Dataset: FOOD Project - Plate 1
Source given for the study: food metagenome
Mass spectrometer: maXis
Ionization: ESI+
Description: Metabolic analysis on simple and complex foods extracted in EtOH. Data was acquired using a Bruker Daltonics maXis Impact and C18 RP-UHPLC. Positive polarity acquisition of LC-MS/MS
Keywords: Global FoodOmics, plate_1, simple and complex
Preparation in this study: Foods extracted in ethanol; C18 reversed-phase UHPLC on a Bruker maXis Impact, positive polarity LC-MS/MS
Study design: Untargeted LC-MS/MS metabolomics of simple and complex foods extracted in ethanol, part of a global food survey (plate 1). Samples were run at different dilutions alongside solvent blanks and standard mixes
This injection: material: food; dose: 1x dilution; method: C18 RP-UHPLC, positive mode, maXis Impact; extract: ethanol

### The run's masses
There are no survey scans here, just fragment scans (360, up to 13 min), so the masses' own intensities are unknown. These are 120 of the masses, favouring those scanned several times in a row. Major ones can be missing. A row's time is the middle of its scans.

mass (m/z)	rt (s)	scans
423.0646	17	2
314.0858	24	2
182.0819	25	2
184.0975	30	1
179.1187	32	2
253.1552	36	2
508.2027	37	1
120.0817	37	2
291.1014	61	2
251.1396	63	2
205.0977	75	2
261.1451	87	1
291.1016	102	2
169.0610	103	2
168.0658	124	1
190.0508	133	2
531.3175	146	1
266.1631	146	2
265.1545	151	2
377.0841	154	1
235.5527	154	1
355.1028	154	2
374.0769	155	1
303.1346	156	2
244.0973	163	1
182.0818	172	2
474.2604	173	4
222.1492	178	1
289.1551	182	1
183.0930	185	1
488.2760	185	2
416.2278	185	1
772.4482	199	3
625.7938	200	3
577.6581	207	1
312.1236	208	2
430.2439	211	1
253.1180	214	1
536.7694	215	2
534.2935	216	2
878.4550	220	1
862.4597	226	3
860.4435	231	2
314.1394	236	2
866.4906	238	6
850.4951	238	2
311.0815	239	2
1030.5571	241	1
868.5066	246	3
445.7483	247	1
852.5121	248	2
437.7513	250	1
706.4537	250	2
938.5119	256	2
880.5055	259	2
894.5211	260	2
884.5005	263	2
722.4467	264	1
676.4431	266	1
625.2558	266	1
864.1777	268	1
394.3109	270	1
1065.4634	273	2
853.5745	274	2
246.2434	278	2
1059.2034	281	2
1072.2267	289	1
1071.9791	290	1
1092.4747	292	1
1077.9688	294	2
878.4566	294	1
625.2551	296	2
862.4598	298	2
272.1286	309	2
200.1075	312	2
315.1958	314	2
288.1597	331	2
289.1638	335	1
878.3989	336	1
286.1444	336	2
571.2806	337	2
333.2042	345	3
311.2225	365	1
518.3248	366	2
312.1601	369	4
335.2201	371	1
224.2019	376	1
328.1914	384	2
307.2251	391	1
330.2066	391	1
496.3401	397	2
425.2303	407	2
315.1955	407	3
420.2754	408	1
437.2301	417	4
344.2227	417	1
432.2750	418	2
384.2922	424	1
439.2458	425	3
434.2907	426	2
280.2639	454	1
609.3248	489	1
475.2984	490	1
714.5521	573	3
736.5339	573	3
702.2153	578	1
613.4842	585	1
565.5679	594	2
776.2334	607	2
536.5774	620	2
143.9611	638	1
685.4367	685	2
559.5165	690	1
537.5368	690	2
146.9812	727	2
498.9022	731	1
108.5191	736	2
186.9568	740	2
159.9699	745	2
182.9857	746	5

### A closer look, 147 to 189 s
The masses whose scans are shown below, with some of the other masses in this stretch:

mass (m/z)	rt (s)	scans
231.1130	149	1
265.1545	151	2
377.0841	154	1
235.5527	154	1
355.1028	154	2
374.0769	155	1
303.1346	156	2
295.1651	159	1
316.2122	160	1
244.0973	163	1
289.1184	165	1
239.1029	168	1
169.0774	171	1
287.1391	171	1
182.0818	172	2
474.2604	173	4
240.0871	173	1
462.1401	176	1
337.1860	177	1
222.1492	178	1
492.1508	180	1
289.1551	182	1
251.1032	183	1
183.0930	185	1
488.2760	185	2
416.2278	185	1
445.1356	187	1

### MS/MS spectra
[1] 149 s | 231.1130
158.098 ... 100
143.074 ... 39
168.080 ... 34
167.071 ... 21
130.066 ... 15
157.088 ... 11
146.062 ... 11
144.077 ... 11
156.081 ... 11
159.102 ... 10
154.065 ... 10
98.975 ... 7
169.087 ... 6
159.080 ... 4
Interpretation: Neutral formula C13H14N2O2 ([M+H]+); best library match Tetrahydroharman-3-carboxylic acid, SMILES CC1NC(C(=O)O)Cc2c1[nH]c1ccccc21. A positional isomer or stereoisomer could give the same spectrum. Compound class: Alkaloids and derivatives > Harmala alkaloids.
Peak assignments: 158.098 = C11H12N+ loss of C2H3NO2 | 156.081 = C11H10N+ loss of C2H5NO2 | 154.065 = C11H8N+ loss of C2H7NO2 | 146.062 = C9H8NO+ loss of C4H7NO | 143.074 = C10H9N+• | 130.066 = C9H8N+ indolylmethyl (quinolinium)

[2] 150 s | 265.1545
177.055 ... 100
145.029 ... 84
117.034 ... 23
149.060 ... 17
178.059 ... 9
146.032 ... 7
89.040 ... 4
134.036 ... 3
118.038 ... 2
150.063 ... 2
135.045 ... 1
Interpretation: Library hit: Feruloylputrescine; C14H20N2O3; [M+H]+; COc1cc(C=CC(=O)NCCCCN)ccc1O. No standard was run, so an isomer is possible. Class: Phenylpropanoids and polyketides > Cinnamic acids and derivatives.
Peak assignments: 177.055 = C10H9O3+ feruloyl acylium | 149.060 = C9H9O2+ | 145.029 = C9H5O2+ | 135.045 = C8H7O2+ | 117.034 = C8H5O+ | 89.040 = C7H5+

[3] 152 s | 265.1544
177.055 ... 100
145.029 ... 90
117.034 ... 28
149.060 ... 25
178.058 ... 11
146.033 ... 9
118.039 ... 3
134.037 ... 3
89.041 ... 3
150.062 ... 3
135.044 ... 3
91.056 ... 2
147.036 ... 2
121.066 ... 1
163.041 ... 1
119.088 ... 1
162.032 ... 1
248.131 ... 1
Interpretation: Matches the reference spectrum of Feruloylputrescine. Formula C14H20N2O3, ion [M+H]+, structure COc1cc(C=CC(=O)NCCCCN)ccc1O. Regioisomers cannot be ruled out by MS2. (Phenylpropanoids and polyketides > Cinnamic acids and derivatives).
Peak assignments: 177.055 = C10H9O3+ feruloyl acylium | 149.060 = C9H9O2+ | 145.029 = C9H5O2+ | 135.044 = C8H7O2+ | 117.034 = C8H5O+

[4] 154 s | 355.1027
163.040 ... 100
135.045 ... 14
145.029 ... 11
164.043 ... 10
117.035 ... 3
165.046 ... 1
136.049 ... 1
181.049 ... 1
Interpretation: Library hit: Chlorogenic Acid; C16H18O9; [M+H]+; O=C(C=Cc1ccc(O)c(O)c1)OC1CC(O)(C(=O)O)CC(O)C1O. Ambiguous: Cryptochlorogenic acid (O=C(C=Cc1ccc(O)c(O)c1)OC1C(O)CC(O)(C(=O)O)CC1O) fits too. Belongs to Organic oxygen compounds > Organooxygen compounds.
Peak assignments: 163.040 = C9H7O3+ | 145.029 = C9H5O2+ | 135.045 = C8H7O2+ | 117.035 = C8H5O+

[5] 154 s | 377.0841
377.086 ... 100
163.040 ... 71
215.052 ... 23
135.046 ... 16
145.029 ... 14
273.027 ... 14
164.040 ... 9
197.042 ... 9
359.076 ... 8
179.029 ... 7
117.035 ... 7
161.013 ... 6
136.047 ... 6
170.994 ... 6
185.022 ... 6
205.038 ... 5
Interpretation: Appears at about the same time as scan 4, and the two masses fit one molecule, C16H18O9, as [M+H]+ there and [M+Na]+ here. Tentatively Chlorogenic Acid, O=C(C=Cc1ccc(O)c(O)c1)OC1CC(O)(C(=O)O)CC(O)C1O (C16H18O9, [M+Na]+). (p = 0.55).
Peak assignments: 377.086 = C16H18NaO9+ precursor | 359.076 = C16H16NaO8+ loss of H2O | 185.022 = C9H6NaO3+ | 163.040 = C9H7O3+ | 145.029 = C9H5O2+ | 117.035 = C8H5O+
Structure candidates for C16H18O9 [M+Na]+, most likely first: Chlorogenic Acid, O=C(C=Cc1ccc(O)c(O)c1)OC1CC(O)(C(=O)O)CC(O)C1O 0.55 | Cryptochlorogenic acid, O=C(C=Cc1ccc(O)c(O)c1)OC1C(O)CC(O)(C(=O)O)CC1O 0.13 | 1-Caffeoylquinic acid, O=C(C=Cc1ccc(O)c(O)c1)OC1(C(=O)O)CC(O)C(O)C(O)C1 0.05 | other 0.27

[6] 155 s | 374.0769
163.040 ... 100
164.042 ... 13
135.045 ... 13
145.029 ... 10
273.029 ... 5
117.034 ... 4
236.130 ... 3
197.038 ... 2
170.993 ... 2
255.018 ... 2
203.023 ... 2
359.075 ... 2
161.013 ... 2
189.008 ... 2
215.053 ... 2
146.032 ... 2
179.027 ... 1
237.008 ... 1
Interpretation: Unassigned.

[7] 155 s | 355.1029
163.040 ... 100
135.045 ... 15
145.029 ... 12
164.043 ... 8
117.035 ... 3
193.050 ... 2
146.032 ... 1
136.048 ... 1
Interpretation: [M+H]+, C16H18O9, O=C(C=Cc1ccc(O)c(O)c1)OC1CC(O)(C(=O)O)CC(O)C1O, Chlorogenic Acid [level 2] The isomer Cryptochlorogenic acid (O=C(C=Cc1ccc(O)c(O)c1)OC1C(O)CC(O)(C(=O)O)CC1O) fits about as well. (Organic oxygen compounds > Organooxygen compounds).
Peak assignments: 163.040 = C9H7O3+ | 145.029 = C9H5O2+ | 135.045 = C8H7O2+ | 117.035 = C8H5O+

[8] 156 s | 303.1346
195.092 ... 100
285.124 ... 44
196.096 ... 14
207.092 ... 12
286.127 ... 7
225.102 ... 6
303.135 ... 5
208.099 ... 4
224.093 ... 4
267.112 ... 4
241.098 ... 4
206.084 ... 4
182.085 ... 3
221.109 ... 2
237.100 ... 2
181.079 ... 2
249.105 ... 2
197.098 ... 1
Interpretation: Tentatively Aspergillspin B, OCC(O)C(O)CC(O)c1nccc2c1[nH]c1ccccc12 (C16H18N2O4, [M+H]+). (p = 0.63). Likely class: Harmala alkaloids.
Peak assignments: 303.135 = C16H19N2O4+ precursor | 285.124 = C16H17N2O3+ loss of H2O | 241.098 = C14H13N2O2+ loss of C2H6O2 | 224.093 = C11H14NO4+ loss of C5H5N | 208.099 = C11H14NO3+ loss of C5H5NO | 207.092 = C14H11N2+ | 195.092 = C13H11N2+
Structure candidates for C16H18N2O4 [M+H]+, most likely first: Aspergillspin B, OCC(O)C(O)CC(O)c1nccc2c1[nH]c1ccccc12 0.63 | other 0.37

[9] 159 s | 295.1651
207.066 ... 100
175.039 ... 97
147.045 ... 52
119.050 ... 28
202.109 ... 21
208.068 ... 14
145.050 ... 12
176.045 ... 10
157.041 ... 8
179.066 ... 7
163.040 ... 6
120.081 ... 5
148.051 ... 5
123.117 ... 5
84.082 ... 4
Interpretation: [M+H]+ of C15H22N2O4, probably Sinapoylputrescine, COc1cc(C=CC(=O)NCCCCN)cc(OC)c1O. (p = 0.77).
Peak assignments: 207.066 = C11H11O4+ loss of C4H12N2 | 202.109 = C9H16NO4+ loss of C6H7N | 163.040 = C9H7O3+ caffeoyl acylium | 157.041 = C9H5N2O+ | 147.045 = C9H7O2+ coumaroyl acylium | 145.050 = C6H9O4+ | 123.117 = C9H15+ | 120.081 = C8H10N+ | 119.050 = C8H7O+
Structure candidates for C15H22N2O4 [M+H]+, most likely first: Sinapoylputrescine, COc1cc(C=CC(=O)NCCCCN)cc(OC)c1O 0.77 | other 0.23

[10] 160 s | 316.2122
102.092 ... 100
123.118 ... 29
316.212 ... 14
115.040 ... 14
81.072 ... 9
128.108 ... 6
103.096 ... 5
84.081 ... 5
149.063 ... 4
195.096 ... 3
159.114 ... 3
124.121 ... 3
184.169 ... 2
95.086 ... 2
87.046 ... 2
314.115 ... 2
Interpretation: Likely formula C16H29NO5 ([M+H]+, ion C16H30NO5+). (p = 0.91). Likely class: Fatty Acyls.
Peak assignments: 316.212 = C16H30NO5+ precursor | 128.108 = C7H14NO+ | 123.118 = C9H15+ | 115.040 = C5H7O3+ | 102.092 = C5H12NO+ | 84.081 = C5H10N+
Structure candidates for C16H29NO5 [M+H]+, most likely first: COC(=O)CCC(=O)OCCN1C(C)(C)CC(O)CC1(C)C 0.11 | CC1(C)CC(OC(=O)CCCC(=O)O)CC(C)(C)N1CCO (in silico) 0.03 | COC(=O)CCC(=O)OC1CC(C)(C)N(CCO)C(C)(C)C1 (in silico) 0.03 | other 0.83

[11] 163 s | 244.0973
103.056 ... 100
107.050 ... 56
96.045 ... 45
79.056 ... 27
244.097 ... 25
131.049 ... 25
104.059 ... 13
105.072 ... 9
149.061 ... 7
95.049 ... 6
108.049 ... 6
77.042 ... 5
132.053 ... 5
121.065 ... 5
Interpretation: Ion formula C14H14NO3+; adduct and structure open. (p = 0.94).
Peak assignments: 244.097 = C14H14NO3+ precursor | 149.061 = C9H9O2+ loss of C5H5NO | 131.049 = C9H7O+ | 121.065 = C8H9O+ | 107.050 = C7H7O+ | 103.056 = C8H7+ | 96.045 = C5H6NO+ | 95.049 = C6H7O+

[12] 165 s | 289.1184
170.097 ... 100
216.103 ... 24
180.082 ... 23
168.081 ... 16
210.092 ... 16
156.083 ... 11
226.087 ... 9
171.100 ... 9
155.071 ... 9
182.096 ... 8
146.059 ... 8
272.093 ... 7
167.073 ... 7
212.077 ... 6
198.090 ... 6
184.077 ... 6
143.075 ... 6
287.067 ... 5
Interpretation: Likely formula C15H16N2O4 ([M+H]+, ion C15H17N2O4+). (p = 0.98).
Peak assignments: 272.093 = C15H14NO4+ loss of NH3 | 226.087 = C14H12NO2+ loss of CH5NO2 | 216.103 = C13H14NO2+ loss of C2H3NO2 | 210.092 = C14H12NO+ loss of CH5NO3 | 184.077 = C12H10NO+ | 180.082 = C13H10N+ | 170.097 = C12H12N+ | 155.071 = C8H11O3+
Structure candidates for C15H16N2O4 [M+H]+, most likely first: O=C(O)CCC1NC(C(=O)O)Cc2c1[nH]c1ccccc21 0.49 | O=C(O)CCC1(C(=O)O)NCCc2c1[nH]c1ccccc21 0.09 | other 0.42

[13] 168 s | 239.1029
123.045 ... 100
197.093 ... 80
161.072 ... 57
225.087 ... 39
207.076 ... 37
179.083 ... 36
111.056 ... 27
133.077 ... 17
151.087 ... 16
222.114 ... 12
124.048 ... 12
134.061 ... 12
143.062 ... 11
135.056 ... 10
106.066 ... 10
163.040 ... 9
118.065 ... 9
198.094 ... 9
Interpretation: Likely formula C11H14N2O4 ([M+H]+, ion C11H15N2O4+). (p = 0.95).
Peak assignments: 225.087 = C10H13N2O4+ loss of CH2 | 197.093 = C9H13N2O3+ loss of C2H2O | 179.083 = C9H11N2O2+ loss of C2H4O2 | 163.040 = C9H7O3+ loss of C2H8N2O | 161.072 = C9H9N2O+ loss of C2H6O3 | 151.087 = C8H11N2O+ loss of C3H4O3 | 143.062 = C9H7N2+ | 135.056 = C7H7N2O+ | 134.061 = C8H8NO+ | 133.077 = C8H9N2+ | 123.045 = C7H7O2+ | 111.056 = C5H7N2O+ | 106.066 = C7H8N+
Structure candidates for C11H14N2O4 [M+H]+, most likely first: 4-[(2-methoxycarbonyl-4-pyridinyl)amino]butanoic acid, COC(=O)c1cc(NCCCC(=O)O)ccn1 0.27 | other 0.73

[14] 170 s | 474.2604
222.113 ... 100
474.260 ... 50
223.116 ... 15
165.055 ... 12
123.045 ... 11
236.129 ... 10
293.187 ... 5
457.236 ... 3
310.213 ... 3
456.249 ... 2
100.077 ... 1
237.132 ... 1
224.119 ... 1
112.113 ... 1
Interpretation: [M+H]+ of C25H35N3O6, probably Di-dihydrocaffeoyl spermidine, O=C(CCc1ccc(O)c(O)c1)NCCCCNCCCNC(=O)CCc1ccc(O)c(O)c1. (p = 0.81). Likely class: Phenols.
Peak assignments: 474.260 = C25H36N3O6+ precursor | 293.187 = C16H25N2O3+ | 236.129 = C13H18NO3+ | 222.113 = C12H16NO3+ | 165.055 = C9H9O3+ | 123.045 = C7H7O2+
Structure candidates for C25H35N3O6 [M+H]+, most likely first: Di-dihydrocaffeoyl spermidine, O=C(CCc1ccc(O)c(O)c1)NCCCCNCCCNC(=O)CCc1ccc(O)c(O)c1 0.81 | NCCCCN(CCCNC(=O)CCc1ccc(O)c(O)c1)C(=O)CCc1ccc(O)c(O)c1 0.06 | NCCCNCCCCN(C(=O)CCc1ccc(O)c(O)c1)C(=O)CCc1ccc(O)c(O)c1 0.03 | NCCCN(CCCCNC(=O)CCc1ccc(O)c(O)c1)C(=O)CCc1ccc(O)c(O)c1 0.03 | other 0.07

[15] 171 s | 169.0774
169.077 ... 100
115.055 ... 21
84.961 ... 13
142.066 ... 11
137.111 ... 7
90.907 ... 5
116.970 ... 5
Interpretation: Precursor loses HCN to 142.066. By mass alone: 142.066 C10H8N+, 115.055 C9H7+.

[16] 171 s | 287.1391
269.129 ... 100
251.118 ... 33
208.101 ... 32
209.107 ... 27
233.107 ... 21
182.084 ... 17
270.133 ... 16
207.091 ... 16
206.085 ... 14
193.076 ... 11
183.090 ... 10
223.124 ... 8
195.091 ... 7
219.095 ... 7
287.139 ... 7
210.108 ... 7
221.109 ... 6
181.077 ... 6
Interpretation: Likely formula C16H18N2O3 ([M+H]+, ion C16H19N2O3+). (p = 1.00). Likely class: Harmala alkaloids.
Peak assignments: 287.139 = C16H19N2O3+ precursor | 269.129 = C16H17N2O2+ loss of H2O | 251.118 = C16H15N2O+ loss of 2 H2O | 223.124 = C15H15N2+ loss of CH2O2 + H2O | 221.109 = C15H13N2+ | 209.107 = C11H15NO3+• | 208.101 = C14H12N2+• | 206.085 = C14H10N2+• | 193.076 = C13H9N2+ | 183.090 = C9H13NO3+• | 182.084 = C12H10N2+• | 181.077 = C12H9N2+
Structure candidates for C16H18N2O3 [M+H]+, most likely first: 5-(9H-pyrido[3,4-b]indol-1-yl)pentane-1,2,5-triol, OCC(O)CCC(O)c1nccc2c1[nH]c1ccccc12 (in silico) 0.07 | CC(C(O)CO)C(O)c1nccc2c1[nH]c1ccccc12 (in silico) 0.05 | OCC(O)C(O)CCc1nccc2c1[nH]c1ccccc12 (in silico) 0.03 | other 0.85

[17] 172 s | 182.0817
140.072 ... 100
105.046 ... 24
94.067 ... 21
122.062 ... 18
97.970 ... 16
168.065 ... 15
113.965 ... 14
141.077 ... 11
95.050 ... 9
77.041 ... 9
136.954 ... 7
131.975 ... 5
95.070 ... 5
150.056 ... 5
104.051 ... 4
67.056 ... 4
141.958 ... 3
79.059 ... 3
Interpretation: Best ion formula, uncertain: C9H12NO3+. This ion alone may not settle the call.

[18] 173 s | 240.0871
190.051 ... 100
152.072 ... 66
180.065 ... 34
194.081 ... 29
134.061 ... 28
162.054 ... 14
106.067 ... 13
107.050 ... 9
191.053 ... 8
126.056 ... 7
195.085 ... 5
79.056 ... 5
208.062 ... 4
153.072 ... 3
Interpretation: Likely formula C11H13NO5 ([M+H]+, ion C11H14NO5+). (p = 0.98).
Peak assignments: 208.062 = C10H10NO4+ loss of CH4O | 194.081 = C10H12NO3+ loss of CH2O2 | 190.051 = C10H8NO3+ | 152.072 = C8H10NO2+ loss of C3H4O3 | 134.061 = C8H8NO+ | 126.056 = C6H8NO2+ | 107.050 = C7H7O+
Structure candidates for C11H13NO5 [M+H]+, most likely first: monocillinol B, C=C1OC2C=C(C(=O)OC)CC(O)C2NC1=O 0.29 | other 0.71

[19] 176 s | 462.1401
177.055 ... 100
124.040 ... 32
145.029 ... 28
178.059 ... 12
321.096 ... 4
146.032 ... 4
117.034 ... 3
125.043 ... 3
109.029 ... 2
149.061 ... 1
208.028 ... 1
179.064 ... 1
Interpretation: Likely formula C22H23NO10 ([M+H]+, ion C22H24NO10+). (p = 0.95). Likely class: Cinnamic acids and derivatives.
Peak assignments: 177.055 = C10H9O3+ | 145.029 = C9H5O2+ | 124.040 = C6H6NO2+
Structure candidates for C22H23NO10 [M+H]+, most likely first: COc1cc(C=CC(=O)OCC2OC(OC(=O)c3cccnc3)C(O)C(O)C2O)ccc1O (in silico) 0.10 | COc1cc(C=CC(=O)OCC2OC([n+]3cccc(C(=O)[O-])c3)C(O)C(O)C2O)ccc1O (in silico) 0.06 | other 0.84

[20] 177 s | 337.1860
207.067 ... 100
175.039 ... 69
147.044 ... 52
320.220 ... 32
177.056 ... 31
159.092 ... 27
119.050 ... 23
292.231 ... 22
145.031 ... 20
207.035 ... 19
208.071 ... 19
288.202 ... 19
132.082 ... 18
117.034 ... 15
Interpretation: By mass alone: 159.092 C10H11N2+, 132.082 C9H10N+. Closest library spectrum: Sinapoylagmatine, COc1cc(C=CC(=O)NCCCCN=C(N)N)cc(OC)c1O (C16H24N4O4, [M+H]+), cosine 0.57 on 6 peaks; too weak to name it.

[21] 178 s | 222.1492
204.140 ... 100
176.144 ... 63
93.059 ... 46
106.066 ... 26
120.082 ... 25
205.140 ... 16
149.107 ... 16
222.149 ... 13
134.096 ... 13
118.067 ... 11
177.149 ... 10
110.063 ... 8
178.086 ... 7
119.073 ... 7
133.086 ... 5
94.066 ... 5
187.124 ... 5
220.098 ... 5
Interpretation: Ion formula C13H20NO2+; adduct and structure open. A better scan would help confirm this. (p = 0.97).
Peak assignments: 222.149 = C13H20NO2+ precursor | 204.140 = C13H18NO+ loss of H2O | 176.144 = C12H18N+ loss of CH2O2 | 120.082 = C8H10N+ | 106.066 = C7H8N+ | 94.066 = C6H8N+

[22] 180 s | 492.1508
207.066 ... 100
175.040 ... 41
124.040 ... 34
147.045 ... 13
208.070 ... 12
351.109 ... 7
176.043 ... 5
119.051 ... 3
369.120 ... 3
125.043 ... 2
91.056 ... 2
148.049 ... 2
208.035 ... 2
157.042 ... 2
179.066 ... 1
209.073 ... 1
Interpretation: Likely formula C23H25NO11 ([M+H]+, ion C23H26NO11+). (p = 0.97). Likely class: Cinnamic acids and derivatives.
Peak assignments: 351.109 = C17H19O8+ | 207.066 = C11H11O4+ | 175.040 = C10H7O3+ | 147.045 = C9H7O2+ | 124.040 = C6H6NO2+
Structure candidates for C23H25NO11 [M+H]+, most likely first: COc1cc(C=CC(=O)OCC2OC(OC(=O)c3cccnc3)C(O)C(O)C2O)cc(OC)c1O (in silico) 0.21 | other 0.79

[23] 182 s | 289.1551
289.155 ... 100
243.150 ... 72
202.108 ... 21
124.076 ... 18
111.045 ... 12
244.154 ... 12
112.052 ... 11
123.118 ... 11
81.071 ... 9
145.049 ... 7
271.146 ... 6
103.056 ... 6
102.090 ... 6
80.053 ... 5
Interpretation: Likely formula C16H20N2O3 ([M+H]+, ion C16H21N2O3+). (p = 0.93).
Peak assignments: 289.155 = C16H21N2O3+ precursor | 271.146 = C16H19N2O2+ loss of H2O | 243.150 = C15H19N2O+ loss of CH2O2 | 124.076 = C7H10NO+ | 123.118 = C9H15+ | 111.045 = C6H7O2+ | 81.071 = C6H9+

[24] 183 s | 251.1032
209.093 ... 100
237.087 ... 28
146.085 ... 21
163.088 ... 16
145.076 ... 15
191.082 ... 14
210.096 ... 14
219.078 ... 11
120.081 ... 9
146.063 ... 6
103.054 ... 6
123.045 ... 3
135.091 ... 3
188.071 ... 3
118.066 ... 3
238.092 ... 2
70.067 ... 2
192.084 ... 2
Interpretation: Likely formula C12H14N2O4 ([M+H]+, ion C12H15N2O4+). (p = 0.99).
Peak assignments: 219.078 = C11H11N2O3+ loss of CH4O | 209.093 = C10H13N2O3+ loss of C2H2O | 191.082 = C10H11N2O2+ loss of C2H4O2 | 163.088 = C9H11N2O+ loss of C3H4O3 | 146.085 = C9H10N2+• | 145.076 = C9H9N2+ | 120.081 = C8H10N+
Structure candidates for C12H14N2O4 [M+H]+, most likely first: COC(=O)c1cc(N2CCCC2C(=O)O)ccn1 0.17 | COC(=O)c1ccc(N2CCCC2C(=O)O)cn1 (in silico) 0.13 | other 0.70

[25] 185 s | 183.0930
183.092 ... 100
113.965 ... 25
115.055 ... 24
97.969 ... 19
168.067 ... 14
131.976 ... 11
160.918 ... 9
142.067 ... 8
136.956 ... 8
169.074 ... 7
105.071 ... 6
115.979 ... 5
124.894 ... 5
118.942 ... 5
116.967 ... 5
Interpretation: By mass alone: 142.067 C10H8N+, 115.055 C9H7+, 105.071 C8H9+.

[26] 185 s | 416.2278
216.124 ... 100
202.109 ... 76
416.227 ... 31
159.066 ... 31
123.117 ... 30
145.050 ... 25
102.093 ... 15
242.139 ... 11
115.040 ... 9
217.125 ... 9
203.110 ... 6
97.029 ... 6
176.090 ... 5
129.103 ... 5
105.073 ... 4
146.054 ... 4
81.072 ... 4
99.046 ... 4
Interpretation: Likely formula C20H33NO8 ([M+H]+, ion C20H34NO8+). (p = 0.98).
Peak assignments: 416.227 = C20H34NO8+ precursor | 242.139 = C12H20NO4+ | 216.124 = C10H18NO4+ | 202.109 = C9H16NO4+ | 159.066 = C7H11O4+ | 145.050 = C6H9O4+ | 123.117 = C9H15+ | 115.040 = C5H7O3+ | 97.029 = C5H5O2+
Structure candidates for C20H33NO8 [M+H]+, most likely first: COC(=O)CCC(=O)OCCN1C(C)(C)CC(OC(=O)CCC(=O)O)CC1(C)C (in silico) 0.17 | other 0.83

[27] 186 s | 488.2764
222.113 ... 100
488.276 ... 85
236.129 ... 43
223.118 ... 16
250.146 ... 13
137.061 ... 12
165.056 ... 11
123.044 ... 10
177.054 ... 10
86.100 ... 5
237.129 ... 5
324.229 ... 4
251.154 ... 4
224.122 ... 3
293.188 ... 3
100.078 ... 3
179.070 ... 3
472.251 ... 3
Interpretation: Likely formula C26H37N3O6 ([M+H]+, ion C26H38N3O6+).

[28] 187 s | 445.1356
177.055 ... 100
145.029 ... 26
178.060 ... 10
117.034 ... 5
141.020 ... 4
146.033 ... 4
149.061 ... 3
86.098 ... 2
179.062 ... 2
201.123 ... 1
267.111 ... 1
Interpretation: Likely formula C19H24O12 ([M+H]+, ion C19H25O12+). (p = 0.99). Likely class: Organooxygen compounds.
Peak assignments: 177.055 = C10H9O3+ | 145.029 = C9H5O2+ | 141.020 = C6H5O4+ | 117.034 = C8H5O+

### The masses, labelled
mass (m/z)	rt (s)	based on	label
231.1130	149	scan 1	putatively Tetrahydroharman-3-carboxylic acid, C13H14N2O2 [M+H]+
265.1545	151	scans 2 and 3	putatively Feruloylputrescine, C14H20N2O3 [M+H]+
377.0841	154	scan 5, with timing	probably [M+Na]+ of the molecule that gives 355.1028 (putatively Chlorogenic Acid or an isomer)
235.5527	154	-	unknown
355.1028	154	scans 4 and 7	putatively Chlorogenic Acid or an isomer, C16H18O9 [M+H]+
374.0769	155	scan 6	unknown
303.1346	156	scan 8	tentatively Aspergillspin B, C16H18N2O4 [M+H]+
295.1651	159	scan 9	likely Sinapoylputrescine, C15H22N2O4 [M+H]+
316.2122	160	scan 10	probably C16H29NO5 [M+H]+
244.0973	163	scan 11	C14H14NO3+
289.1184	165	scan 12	probably C15H16N2O4 [M+H]+
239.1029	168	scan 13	probably C11H14N2O4 [M+H]+
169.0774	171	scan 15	unknown
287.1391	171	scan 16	probably C16H18N2O3 [M+H]+
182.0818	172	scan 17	tentatively C9H12NO3+
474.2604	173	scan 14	likely Di-dihydrocaffeoyl spermidine, C25H35N3O6 [M+H]+
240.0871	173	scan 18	probably C11H13NO5 [M+H]+
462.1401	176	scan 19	probably C22H23NO10 [M+H]+
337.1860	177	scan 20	unknown
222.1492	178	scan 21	probably C13H20NO2+
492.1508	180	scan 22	probably C23H25NO11 [M+H]+
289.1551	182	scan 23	probably C16H20N2O3 [M+H]+
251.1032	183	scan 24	probably C12H14N2O4 [M+H]+
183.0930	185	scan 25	unknown
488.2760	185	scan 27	probably C26H37N3O6 [M+H]+
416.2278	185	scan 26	probably C20H33NO8 [M+H]+
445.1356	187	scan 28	probably C19H24O12 [M+H]+

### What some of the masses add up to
- At 154 s, 2 masses probably come from one molecule, putatively Chlorogenic Acid or an isomer (C16H18O9): 355.1028 [M+H]+ and 377.0841 [M+Na]+.